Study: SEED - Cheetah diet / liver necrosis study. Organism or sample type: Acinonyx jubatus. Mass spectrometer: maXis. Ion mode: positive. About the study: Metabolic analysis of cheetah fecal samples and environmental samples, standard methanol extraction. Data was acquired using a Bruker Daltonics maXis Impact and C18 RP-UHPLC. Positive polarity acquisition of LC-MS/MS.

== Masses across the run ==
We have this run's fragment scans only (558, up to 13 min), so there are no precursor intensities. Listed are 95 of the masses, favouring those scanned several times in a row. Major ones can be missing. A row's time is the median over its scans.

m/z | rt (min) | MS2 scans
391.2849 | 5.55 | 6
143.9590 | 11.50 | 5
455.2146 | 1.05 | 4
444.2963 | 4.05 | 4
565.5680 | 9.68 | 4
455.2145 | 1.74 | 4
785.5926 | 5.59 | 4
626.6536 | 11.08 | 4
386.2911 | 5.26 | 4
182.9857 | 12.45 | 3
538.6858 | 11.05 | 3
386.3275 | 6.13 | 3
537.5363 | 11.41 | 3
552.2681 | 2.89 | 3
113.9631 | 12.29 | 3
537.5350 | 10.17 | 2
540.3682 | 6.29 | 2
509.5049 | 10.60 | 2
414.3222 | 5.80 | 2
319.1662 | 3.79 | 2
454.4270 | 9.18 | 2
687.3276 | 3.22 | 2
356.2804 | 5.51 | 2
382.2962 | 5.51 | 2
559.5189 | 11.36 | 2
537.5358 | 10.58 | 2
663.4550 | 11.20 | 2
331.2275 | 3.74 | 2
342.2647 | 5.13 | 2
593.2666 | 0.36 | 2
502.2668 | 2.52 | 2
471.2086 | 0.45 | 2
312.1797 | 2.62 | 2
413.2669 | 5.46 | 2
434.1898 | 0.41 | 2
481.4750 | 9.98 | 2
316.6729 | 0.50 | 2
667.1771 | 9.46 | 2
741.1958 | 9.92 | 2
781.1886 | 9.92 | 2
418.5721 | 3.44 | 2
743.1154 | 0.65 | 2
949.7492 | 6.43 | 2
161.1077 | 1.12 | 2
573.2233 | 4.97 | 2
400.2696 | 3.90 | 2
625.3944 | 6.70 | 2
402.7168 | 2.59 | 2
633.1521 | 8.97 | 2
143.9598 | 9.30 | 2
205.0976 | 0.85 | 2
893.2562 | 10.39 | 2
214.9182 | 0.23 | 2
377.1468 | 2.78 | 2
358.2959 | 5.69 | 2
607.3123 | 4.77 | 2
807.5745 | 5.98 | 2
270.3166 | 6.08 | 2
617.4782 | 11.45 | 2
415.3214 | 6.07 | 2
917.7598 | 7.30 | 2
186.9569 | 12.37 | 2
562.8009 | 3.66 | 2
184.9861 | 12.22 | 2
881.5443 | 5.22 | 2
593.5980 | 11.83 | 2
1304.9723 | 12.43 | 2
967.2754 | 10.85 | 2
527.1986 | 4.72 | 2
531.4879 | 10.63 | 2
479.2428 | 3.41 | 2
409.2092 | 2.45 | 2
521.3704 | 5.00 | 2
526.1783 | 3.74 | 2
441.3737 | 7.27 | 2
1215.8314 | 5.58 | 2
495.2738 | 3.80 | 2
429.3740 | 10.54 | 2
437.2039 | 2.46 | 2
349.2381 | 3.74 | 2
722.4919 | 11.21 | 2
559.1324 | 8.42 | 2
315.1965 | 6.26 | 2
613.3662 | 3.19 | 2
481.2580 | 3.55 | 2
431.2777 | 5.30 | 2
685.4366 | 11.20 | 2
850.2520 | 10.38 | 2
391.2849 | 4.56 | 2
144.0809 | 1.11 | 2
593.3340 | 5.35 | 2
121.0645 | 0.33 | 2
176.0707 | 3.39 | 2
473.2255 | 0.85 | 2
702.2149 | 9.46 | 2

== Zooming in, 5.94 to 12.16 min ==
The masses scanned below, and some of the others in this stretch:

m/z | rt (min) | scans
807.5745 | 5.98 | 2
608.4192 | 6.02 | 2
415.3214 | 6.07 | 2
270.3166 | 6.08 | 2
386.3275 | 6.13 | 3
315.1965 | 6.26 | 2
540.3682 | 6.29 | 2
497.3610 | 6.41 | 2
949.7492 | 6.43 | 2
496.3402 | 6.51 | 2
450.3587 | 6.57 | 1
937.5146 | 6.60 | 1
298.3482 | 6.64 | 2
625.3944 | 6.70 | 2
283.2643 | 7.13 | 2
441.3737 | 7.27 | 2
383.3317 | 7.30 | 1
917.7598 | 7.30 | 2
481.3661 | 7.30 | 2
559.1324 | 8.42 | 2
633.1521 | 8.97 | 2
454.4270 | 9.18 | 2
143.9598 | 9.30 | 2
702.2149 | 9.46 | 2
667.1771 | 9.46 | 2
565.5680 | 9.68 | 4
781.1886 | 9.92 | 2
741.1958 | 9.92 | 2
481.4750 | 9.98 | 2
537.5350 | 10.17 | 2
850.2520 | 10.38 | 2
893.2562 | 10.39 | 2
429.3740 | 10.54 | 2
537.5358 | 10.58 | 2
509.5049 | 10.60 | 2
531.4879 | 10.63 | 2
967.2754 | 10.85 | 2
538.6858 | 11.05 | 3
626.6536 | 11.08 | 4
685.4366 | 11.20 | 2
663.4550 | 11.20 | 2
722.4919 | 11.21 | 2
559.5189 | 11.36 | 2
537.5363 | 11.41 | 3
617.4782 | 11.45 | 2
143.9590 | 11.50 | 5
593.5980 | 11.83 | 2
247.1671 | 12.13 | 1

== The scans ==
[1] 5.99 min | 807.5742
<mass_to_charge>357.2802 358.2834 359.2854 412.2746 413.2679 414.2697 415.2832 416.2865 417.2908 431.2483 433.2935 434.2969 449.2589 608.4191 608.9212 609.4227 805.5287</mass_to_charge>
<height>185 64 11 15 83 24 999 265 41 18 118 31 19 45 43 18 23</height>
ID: Composition C48H80NaO8+; not identified further. Confidence 1.00. Likely class: Steroids and steroid derivatives.
Peak formulas, by exact mass: 357.2802 = C24H37O2+

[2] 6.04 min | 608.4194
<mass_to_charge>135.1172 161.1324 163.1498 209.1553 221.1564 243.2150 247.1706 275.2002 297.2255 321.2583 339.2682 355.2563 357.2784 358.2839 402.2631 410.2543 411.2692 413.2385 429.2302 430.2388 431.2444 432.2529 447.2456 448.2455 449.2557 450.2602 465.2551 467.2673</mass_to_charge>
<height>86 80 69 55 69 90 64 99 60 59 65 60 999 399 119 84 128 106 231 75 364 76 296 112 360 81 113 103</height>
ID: Low-mass fragments fit 161.1324 C12H17+, 135.1172 C10H15+.

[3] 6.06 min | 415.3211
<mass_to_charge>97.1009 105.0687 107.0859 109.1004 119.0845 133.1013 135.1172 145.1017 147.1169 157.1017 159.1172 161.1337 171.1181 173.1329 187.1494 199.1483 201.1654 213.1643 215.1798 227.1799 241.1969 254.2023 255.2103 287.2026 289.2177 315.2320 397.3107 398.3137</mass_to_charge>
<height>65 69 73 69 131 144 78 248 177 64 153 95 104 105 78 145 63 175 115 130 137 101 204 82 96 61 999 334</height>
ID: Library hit: trihydroxycholestanoic acid; C27H46O5; [M+H-2H2O]+; C12CC(O)C3(C)C(C(C)CCCC(C)C(=O)O)CCC3C1C(O)CC1CC(O)CCC12C. Regioisomers cannot be ruled out by MS2.
Peak formulas, by exact mass: 397.3107 = C27H41O2+; 315.2320 = C21H31O2+; 289.2177 = C19H29O2+; 255.2103 = C19H27+; 254.2023 = C19H26+•; 227.1799 = C17H23+; 215.1798 = C16H23+; 213.1643 = C16H21+; 199.1483 = C15H19+; 173.1329 = C13H17+; 159.1172 = C12H15+; 157.1017 = C12H13+; 147.1169 = C11H15+; 145.1017 = C11H13+; 135.1172 = C10H15+; 133.1013 = C10H13+; 109.1004 = C8H13+; 107.0859 = C8H11+

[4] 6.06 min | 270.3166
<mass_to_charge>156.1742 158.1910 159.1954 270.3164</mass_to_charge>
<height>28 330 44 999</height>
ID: [M]+ of C18H40N, probably Dimethyldioctylammonium, CCCCCCCC[N+](C)(C)CCCCCCCC. Confidence 0.83. Likely class: Organonitrogen compounds.
Peak formulas, by exact mass: 270.3164 = precursor; 158.1910 = C10H24N+; 156.1742 = C10H22N+
Candidates for C18H40N [M]+, with the chance of each: 83% Dimethyldioctylammonium, CCCCCCCC[N+](C)(C)CCCCCCCC; 17% none of these

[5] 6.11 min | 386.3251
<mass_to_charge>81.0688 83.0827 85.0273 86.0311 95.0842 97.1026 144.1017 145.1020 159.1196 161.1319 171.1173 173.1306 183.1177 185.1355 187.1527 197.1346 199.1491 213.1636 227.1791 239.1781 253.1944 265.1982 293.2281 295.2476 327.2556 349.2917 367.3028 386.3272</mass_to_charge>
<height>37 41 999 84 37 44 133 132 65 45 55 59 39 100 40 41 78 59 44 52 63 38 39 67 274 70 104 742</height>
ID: Level 3: CAR 15:0 | C22H43NO4 | [M+H]+. Branching and the place of the chain on the backbone are not determined.
Peak formulas, by exact mass: 386.3272 = precursor; 199.1491 = C15H19+; 171.1173 = C13H15+; 161.1319 = C12H17+; 145.1020 = C11H13+; 144.1017 = C7H14NO2+

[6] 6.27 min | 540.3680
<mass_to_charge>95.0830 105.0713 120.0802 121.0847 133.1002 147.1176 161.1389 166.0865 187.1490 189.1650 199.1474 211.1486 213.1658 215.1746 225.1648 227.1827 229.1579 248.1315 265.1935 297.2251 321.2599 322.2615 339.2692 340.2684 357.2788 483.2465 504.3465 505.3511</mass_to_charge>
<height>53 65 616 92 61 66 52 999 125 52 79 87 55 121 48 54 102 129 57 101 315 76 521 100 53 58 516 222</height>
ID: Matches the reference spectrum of Phe-DCA. Formula C33H49NO5, ion [M+H]+, structure CC(CCC(=O)NC(Cc1ccccc1)C(=O)O)C1CCC2C3CCC4CC(O)CCC4(C)C3CC(O)C12C. The spectrum does not separate it from Phenylalanine conjugated chenodeoxycholic acid (CC(CCC(=O)NC(Cc1ccccc1)C(=O)O)C1CCC2C3C(O)CC4CC(O)CCC4(C)C3CCC12C).
Peak formulas, by exact mass: 504.3465 = C33H46NO3+; 339.2692 = C24H35O+; 229.1579 = C16H21O+; 225.1648 = C17H21+; 211.1486 = C16H19+; 199.1474 = C15H19+; 187.1490 = C14H19+; 166.0865 = C9H12NO2+; 147.1176 = C11H15+; 120.0802 = C8H10N+

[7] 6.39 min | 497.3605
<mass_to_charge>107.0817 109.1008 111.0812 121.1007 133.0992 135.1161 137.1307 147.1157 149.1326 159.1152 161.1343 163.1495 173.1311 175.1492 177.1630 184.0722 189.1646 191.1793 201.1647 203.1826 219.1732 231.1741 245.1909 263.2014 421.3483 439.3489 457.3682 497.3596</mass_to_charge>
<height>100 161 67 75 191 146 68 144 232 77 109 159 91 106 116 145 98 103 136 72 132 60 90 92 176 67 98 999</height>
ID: Low-mass fragments fit 149.1326 C11H17+, 135.1161 C10H15+, 121.1007 C9H13+, 111.0812 C7H11O+, 109.1008 C8H13+, 107.0817 C3H11N2O2+. Ranked ion formulas (unconfirmed): C30H50NaO4+ 0.22.

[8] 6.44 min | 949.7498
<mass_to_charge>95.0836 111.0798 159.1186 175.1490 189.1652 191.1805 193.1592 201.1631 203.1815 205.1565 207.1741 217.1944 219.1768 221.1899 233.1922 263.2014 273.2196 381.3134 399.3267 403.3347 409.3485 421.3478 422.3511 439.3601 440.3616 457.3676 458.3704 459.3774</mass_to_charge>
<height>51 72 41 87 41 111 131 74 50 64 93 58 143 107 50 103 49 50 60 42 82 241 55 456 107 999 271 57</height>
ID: Best ion formula, uncertain: C60H101O8+. Confidence 0.75.
Peak formulas, by exact mass: 457.3676 = C30H49O3+; 421.3478 = C30H45O+; 409.3485 = C29H45O+; 403.3347 = C30H43+; 399.3267 = C27H43O2+; 381.3134 = C27H41O+; 263.2014 = C17H27O2+; 221.1899 = C15H25O+; 217.1944 = C16H25+; 207.1741 = C14H23O+; 201.1631 = C15H21+; 193.1592 = C13H21O+; 191.1805 = C14H23+; 175.1490 = C13H19+; 111.0798 = C7H11O+

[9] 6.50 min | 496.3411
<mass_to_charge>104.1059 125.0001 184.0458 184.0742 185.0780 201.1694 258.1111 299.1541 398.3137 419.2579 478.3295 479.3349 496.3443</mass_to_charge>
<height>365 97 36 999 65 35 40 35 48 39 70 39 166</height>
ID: Level 3: LPC 16:0 | C24H50NO7P | [M+H]+.
Peak formulas, by exact mass: 496.3443 = precursor; 478.3295 = C24H49NO6P+; 184.0742 = C5H15NO4P+; 125.0001 = C2H6O4P+

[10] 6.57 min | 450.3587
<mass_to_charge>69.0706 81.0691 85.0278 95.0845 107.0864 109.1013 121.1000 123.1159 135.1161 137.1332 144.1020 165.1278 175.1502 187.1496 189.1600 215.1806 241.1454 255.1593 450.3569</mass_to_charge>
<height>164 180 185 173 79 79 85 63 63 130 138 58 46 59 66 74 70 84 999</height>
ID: Composition C27H48NO4+; not identified further. Confidence 0.99.
Peak formulas, by exact mass: 450.3569 = precursor; 255.1593 = C14H23O4+; 241.1454 = C16H19NO+•; 215.1806 = C16H23+; 165.1278 = C11H17O+; 144.1020 = C7H14NO2+; 137.1332 = C10H17+; 135.1161 = C10H15+; 109.1013 = C8H13+; 107.0864 = C8H11+; 85.0278 = C4H5O2+; 81.0691 = C6H9+; 69.0706 = C5H9+

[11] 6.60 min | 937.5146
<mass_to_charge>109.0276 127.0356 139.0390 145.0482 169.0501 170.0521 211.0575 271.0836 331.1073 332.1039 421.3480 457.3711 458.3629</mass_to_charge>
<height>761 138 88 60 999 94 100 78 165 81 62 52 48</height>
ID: Composition C49H77O17+; not identified further. Confidence 0.94.
Peak formulas, by exact mass: 421.3480 = C30H45O+; 169.0501 = C8H9O4+; 139.0390 = C7H7O3+; 109.0276 = C6H5O2+

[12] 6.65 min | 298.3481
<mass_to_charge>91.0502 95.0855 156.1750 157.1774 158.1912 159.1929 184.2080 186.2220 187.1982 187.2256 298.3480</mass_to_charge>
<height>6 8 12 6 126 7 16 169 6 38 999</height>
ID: Composition C20H44N+; not identified further. Confidence 1.00.
Peak formulas, by exact mass: 298.3480 = precursor; 186.2220 = C12H28N+; 158.1912 = C10H24N+; 156.1750 = C10H22N+

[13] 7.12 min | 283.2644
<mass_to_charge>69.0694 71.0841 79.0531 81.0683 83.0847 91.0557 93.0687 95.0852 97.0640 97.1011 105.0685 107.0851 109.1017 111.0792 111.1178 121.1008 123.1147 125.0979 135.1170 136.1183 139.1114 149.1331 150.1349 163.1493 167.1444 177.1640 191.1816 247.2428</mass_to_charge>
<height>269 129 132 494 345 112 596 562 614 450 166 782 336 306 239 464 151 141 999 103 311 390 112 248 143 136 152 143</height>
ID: Ion C18H35O2+, likely [M+H]+ of C18H34O2; structure open. Confidence 0.85.
Peak formulas, by exact mass: 247.2428 = C18H31+; 149.1331 = C11H17+; 139.1114 = C9H15O+; 135.1170 = C10H15+; 121.1008 = C9H13+; 111.1178 = C8H15+; 109.1017 = C8H13+; 107.0851 = C8H11+; 97.1011 = C7H13+; 97.0640 = C6H9O+; 95.0852 = C7H11+; 83.0847 = C6H11+; 69.0694 = C5H9+

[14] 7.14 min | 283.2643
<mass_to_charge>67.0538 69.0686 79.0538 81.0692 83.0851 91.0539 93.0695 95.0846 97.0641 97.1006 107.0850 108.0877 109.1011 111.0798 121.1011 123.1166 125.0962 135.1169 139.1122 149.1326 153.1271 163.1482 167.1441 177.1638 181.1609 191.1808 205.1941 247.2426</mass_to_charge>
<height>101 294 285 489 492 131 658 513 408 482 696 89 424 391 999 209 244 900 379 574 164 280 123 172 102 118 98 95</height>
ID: Composition C18H35O2+; not identified further. Confidence 1.00.
Peak formulas, by exact mass: 247.2426 = C18H31+; 205.1941 = C15H25+; 153.1271 = C10H17O+; 149.1326 = C11H17+; 139.1122 = C9H15O+; 135.1169 = C10H15+; 125.0962 = C8H13O+; 123.1166 = C9H15+; 121.1011 = C9H13+; 111.0798 = C7H11O+; 109.1011 = C8H13+; 107.0850 = C8H11+; 97.1006 = C7H13+; 97.0641 = C6H9O+; 95.0846 = C7H11+; 93.0695 = C7H9+; 91.0539 = C7H7+; 83.0851 = C6H11+; 81.0692 = C6H9+; 79.0538 = C6H7+; 67.0538 = C5H7+

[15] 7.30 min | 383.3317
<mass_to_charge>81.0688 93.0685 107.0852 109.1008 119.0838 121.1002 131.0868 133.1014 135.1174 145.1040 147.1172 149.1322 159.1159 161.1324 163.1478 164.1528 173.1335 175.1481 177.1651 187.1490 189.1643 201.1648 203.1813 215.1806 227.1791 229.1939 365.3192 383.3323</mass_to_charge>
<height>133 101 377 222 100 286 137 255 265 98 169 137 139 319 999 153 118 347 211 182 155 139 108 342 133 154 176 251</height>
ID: Composition C27H43O+; not identified further. Confidence 1.00.
Peak formulas, by exact mass: 383.3323 = precursor; 365.3192 = C27H41+; 229.1939 = C17H25+; 227.1791 = C17H23+; 215.1806 = C16H23+; 201.1648 = C15H21+; 189.1643 = C14H21+; 187.1490 = C14H19+; 175.1481 = C13H19+; 173.1335 = C13H17+; 163.1478 = C12H19+; 161.1324 = C12H17+; 159.1159 = C12H15+; 149.1322 = C11H17+; 147.1172 = C11H15+; 135.1174 = C10H15+; 133.1014 = C10H13+; 121.1002 = C9H13+; 109.1008 = C8H13+; 107.0852 = C8H11+

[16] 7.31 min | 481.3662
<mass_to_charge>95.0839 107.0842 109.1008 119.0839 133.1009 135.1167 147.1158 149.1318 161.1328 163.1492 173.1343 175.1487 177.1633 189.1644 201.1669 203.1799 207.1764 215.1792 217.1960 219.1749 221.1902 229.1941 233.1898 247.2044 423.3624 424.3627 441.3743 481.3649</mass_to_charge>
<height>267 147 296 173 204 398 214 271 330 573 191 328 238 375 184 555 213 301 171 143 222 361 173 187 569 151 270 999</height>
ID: Ion C30H50NaO3+, likely [M+Na]+ of C30H50O3; structure open. Confidence 0.87.
Peak formulas, by exact mass: 481.3649 = precursor; 441.3743 = C30H49O2+; 233.1898 = C16H25O+; 221.1902 = C15H25O+; 219.1749 = C15H23O+; 217.1960 = C16H25+; 215.1792 = C16H23+; 203.1799 = C15H23+; 189.1644 = C14H21+; 177.1633 = C13H21+; 175.1487 = C13H19+; 161.1328 = C12H17+; 149.1318 = C11H17+; 135.1167 = C10H15+; 133.1009 = C10H13+; 109.1008 = C8H13+

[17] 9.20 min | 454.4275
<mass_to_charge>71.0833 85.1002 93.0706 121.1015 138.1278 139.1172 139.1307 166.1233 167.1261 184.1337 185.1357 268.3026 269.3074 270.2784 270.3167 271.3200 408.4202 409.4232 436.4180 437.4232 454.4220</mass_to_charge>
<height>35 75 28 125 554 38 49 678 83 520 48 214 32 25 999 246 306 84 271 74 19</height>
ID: Tentatively 10-(octadecylamino)-10-oxodecanoic acid, CCCCCCCCCCCCCCCCCCNC(=O)CCCCCCCCC(=O)O or a related isomer (C28H55NO3, [M+H]+). Confidence 0.69.
Peak formulas, by exact mass: 454.4220 = precursor; 408.4202 = C27H54NO+; 270.3167 = C18H40N+; 184.1337 = C10H18NO2+; 166.1233 = C10H16NO+; 138.1278 = C9H16N+; 121.1015 = C9H13+

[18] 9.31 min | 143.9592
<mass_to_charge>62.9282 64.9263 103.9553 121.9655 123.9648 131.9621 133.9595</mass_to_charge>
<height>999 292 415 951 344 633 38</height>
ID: Reads as inorganic or metal-containing ion. Confidence 0.80.

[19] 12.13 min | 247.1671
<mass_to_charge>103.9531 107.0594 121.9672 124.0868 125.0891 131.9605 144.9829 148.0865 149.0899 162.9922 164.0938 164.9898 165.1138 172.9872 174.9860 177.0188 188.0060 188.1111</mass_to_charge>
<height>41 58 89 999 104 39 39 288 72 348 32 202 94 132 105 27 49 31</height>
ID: Composition C12H19N6+; not identified further. Confidence 0.94.
Peak formulas, by exact mass: 165.1138 = C8H13N4+; 148.0865 = C8H10N3+; 124.0868 = C6H10N3+

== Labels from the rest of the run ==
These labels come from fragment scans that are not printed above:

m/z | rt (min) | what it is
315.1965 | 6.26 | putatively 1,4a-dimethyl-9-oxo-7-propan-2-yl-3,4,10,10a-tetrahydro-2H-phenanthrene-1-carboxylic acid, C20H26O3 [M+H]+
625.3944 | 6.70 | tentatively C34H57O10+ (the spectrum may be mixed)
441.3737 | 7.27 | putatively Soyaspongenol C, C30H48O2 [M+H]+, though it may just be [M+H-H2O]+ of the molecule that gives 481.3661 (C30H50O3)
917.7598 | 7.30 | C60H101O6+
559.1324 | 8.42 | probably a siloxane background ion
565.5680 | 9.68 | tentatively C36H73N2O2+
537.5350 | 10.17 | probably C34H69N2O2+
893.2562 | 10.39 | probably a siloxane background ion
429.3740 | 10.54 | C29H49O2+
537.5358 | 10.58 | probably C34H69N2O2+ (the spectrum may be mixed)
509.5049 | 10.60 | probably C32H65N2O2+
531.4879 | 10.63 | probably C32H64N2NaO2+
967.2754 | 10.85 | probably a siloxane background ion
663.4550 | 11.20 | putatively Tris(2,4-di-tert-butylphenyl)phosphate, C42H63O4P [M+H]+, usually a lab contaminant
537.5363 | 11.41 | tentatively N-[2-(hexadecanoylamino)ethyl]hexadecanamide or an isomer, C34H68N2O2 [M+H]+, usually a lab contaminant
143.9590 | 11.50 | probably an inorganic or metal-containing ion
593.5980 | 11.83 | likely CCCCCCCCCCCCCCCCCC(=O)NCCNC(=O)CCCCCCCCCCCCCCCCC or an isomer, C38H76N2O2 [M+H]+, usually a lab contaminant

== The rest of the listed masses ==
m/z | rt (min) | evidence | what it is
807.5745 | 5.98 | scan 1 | C48H80NaO8+
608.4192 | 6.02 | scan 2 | not assigned
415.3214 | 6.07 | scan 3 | putatively trihydroxycholestanoic acid, C27H46O5 [M+H-2H2O]+
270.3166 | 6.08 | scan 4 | likely Dimethyldioctylammonium, C18H40N [M]+, usually a lab contaminant
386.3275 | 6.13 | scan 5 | CAR 15:0, C22H43NO4 [M+H]+
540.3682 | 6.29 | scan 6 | putatively Phe-DCA or an isomer, C33H49NO5 [M+H]+
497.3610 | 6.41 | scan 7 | not assigned
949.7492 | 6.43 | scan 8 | tentatively C60H101O8+
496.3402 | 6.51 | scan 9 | LPC 16:0, C24H50NO7P [M+H]+
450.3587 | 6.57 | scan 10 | C27H48NO4+
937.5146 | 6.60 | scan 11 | C49H77O17+
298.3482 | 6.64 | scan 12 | C20H44N+
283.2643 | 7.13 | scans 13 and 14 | probably C18H34O2 [M+H]+
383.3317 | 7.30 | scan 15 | C27H43O+
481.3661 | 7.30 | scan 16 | probably C30H50O3 [M+Na]+
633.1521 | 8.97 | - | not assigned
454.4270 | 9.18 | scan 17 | tentatively 10-(octadecylamino)-10-oxodecanoic acid or an isomer, C28H55NO3 [M+H]+, usually a lab contaminant
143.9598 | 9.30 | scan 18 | probably an inorganic or metal-containing ion
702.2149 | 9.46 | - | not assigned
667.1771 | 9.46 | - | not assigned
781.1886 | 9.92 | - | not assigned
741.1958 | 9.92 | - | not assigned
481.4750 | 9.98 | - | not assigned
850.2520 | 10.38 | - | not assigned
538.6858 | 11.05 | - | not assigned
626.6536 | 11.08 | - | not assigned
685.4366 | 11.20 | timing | probably [M+Na]+ of the molecule that gives 663.4550 (putatively Tris(2,4-di-tert-butylphenyl)phosphate), usually a lab contaminant
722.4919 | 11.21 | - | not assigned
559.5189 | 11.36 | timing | probably [M+Na]+ of the molecule that gives 537.5363 (tentatively N-[2-(hexadecanoylamino)ethyl]hexadecanamide or an isomer), usually a lab contaminant
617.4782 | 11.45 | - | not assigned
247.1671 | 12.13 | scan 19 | C12H19N6+

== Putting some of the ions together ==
- At 11.20 min, 2 masses probably come from one molecule, putatively Tris(2,4-di-tert-butylphenyl)phosphate (C42H63O4P), usually a lab contaminant: 663.4550 [M+H]+ and 685.4366 [M+Na]+.
- At 11.41 min, 2 masses probably come from one molecule, tentatively N-[2-(hexadecanoylamino)ethyl]hexadecanamide or an isomer (C34H68N2O2), usually a lab contaminant: 537.5363 [M+H]+ and 559.5189 [M+Na]+.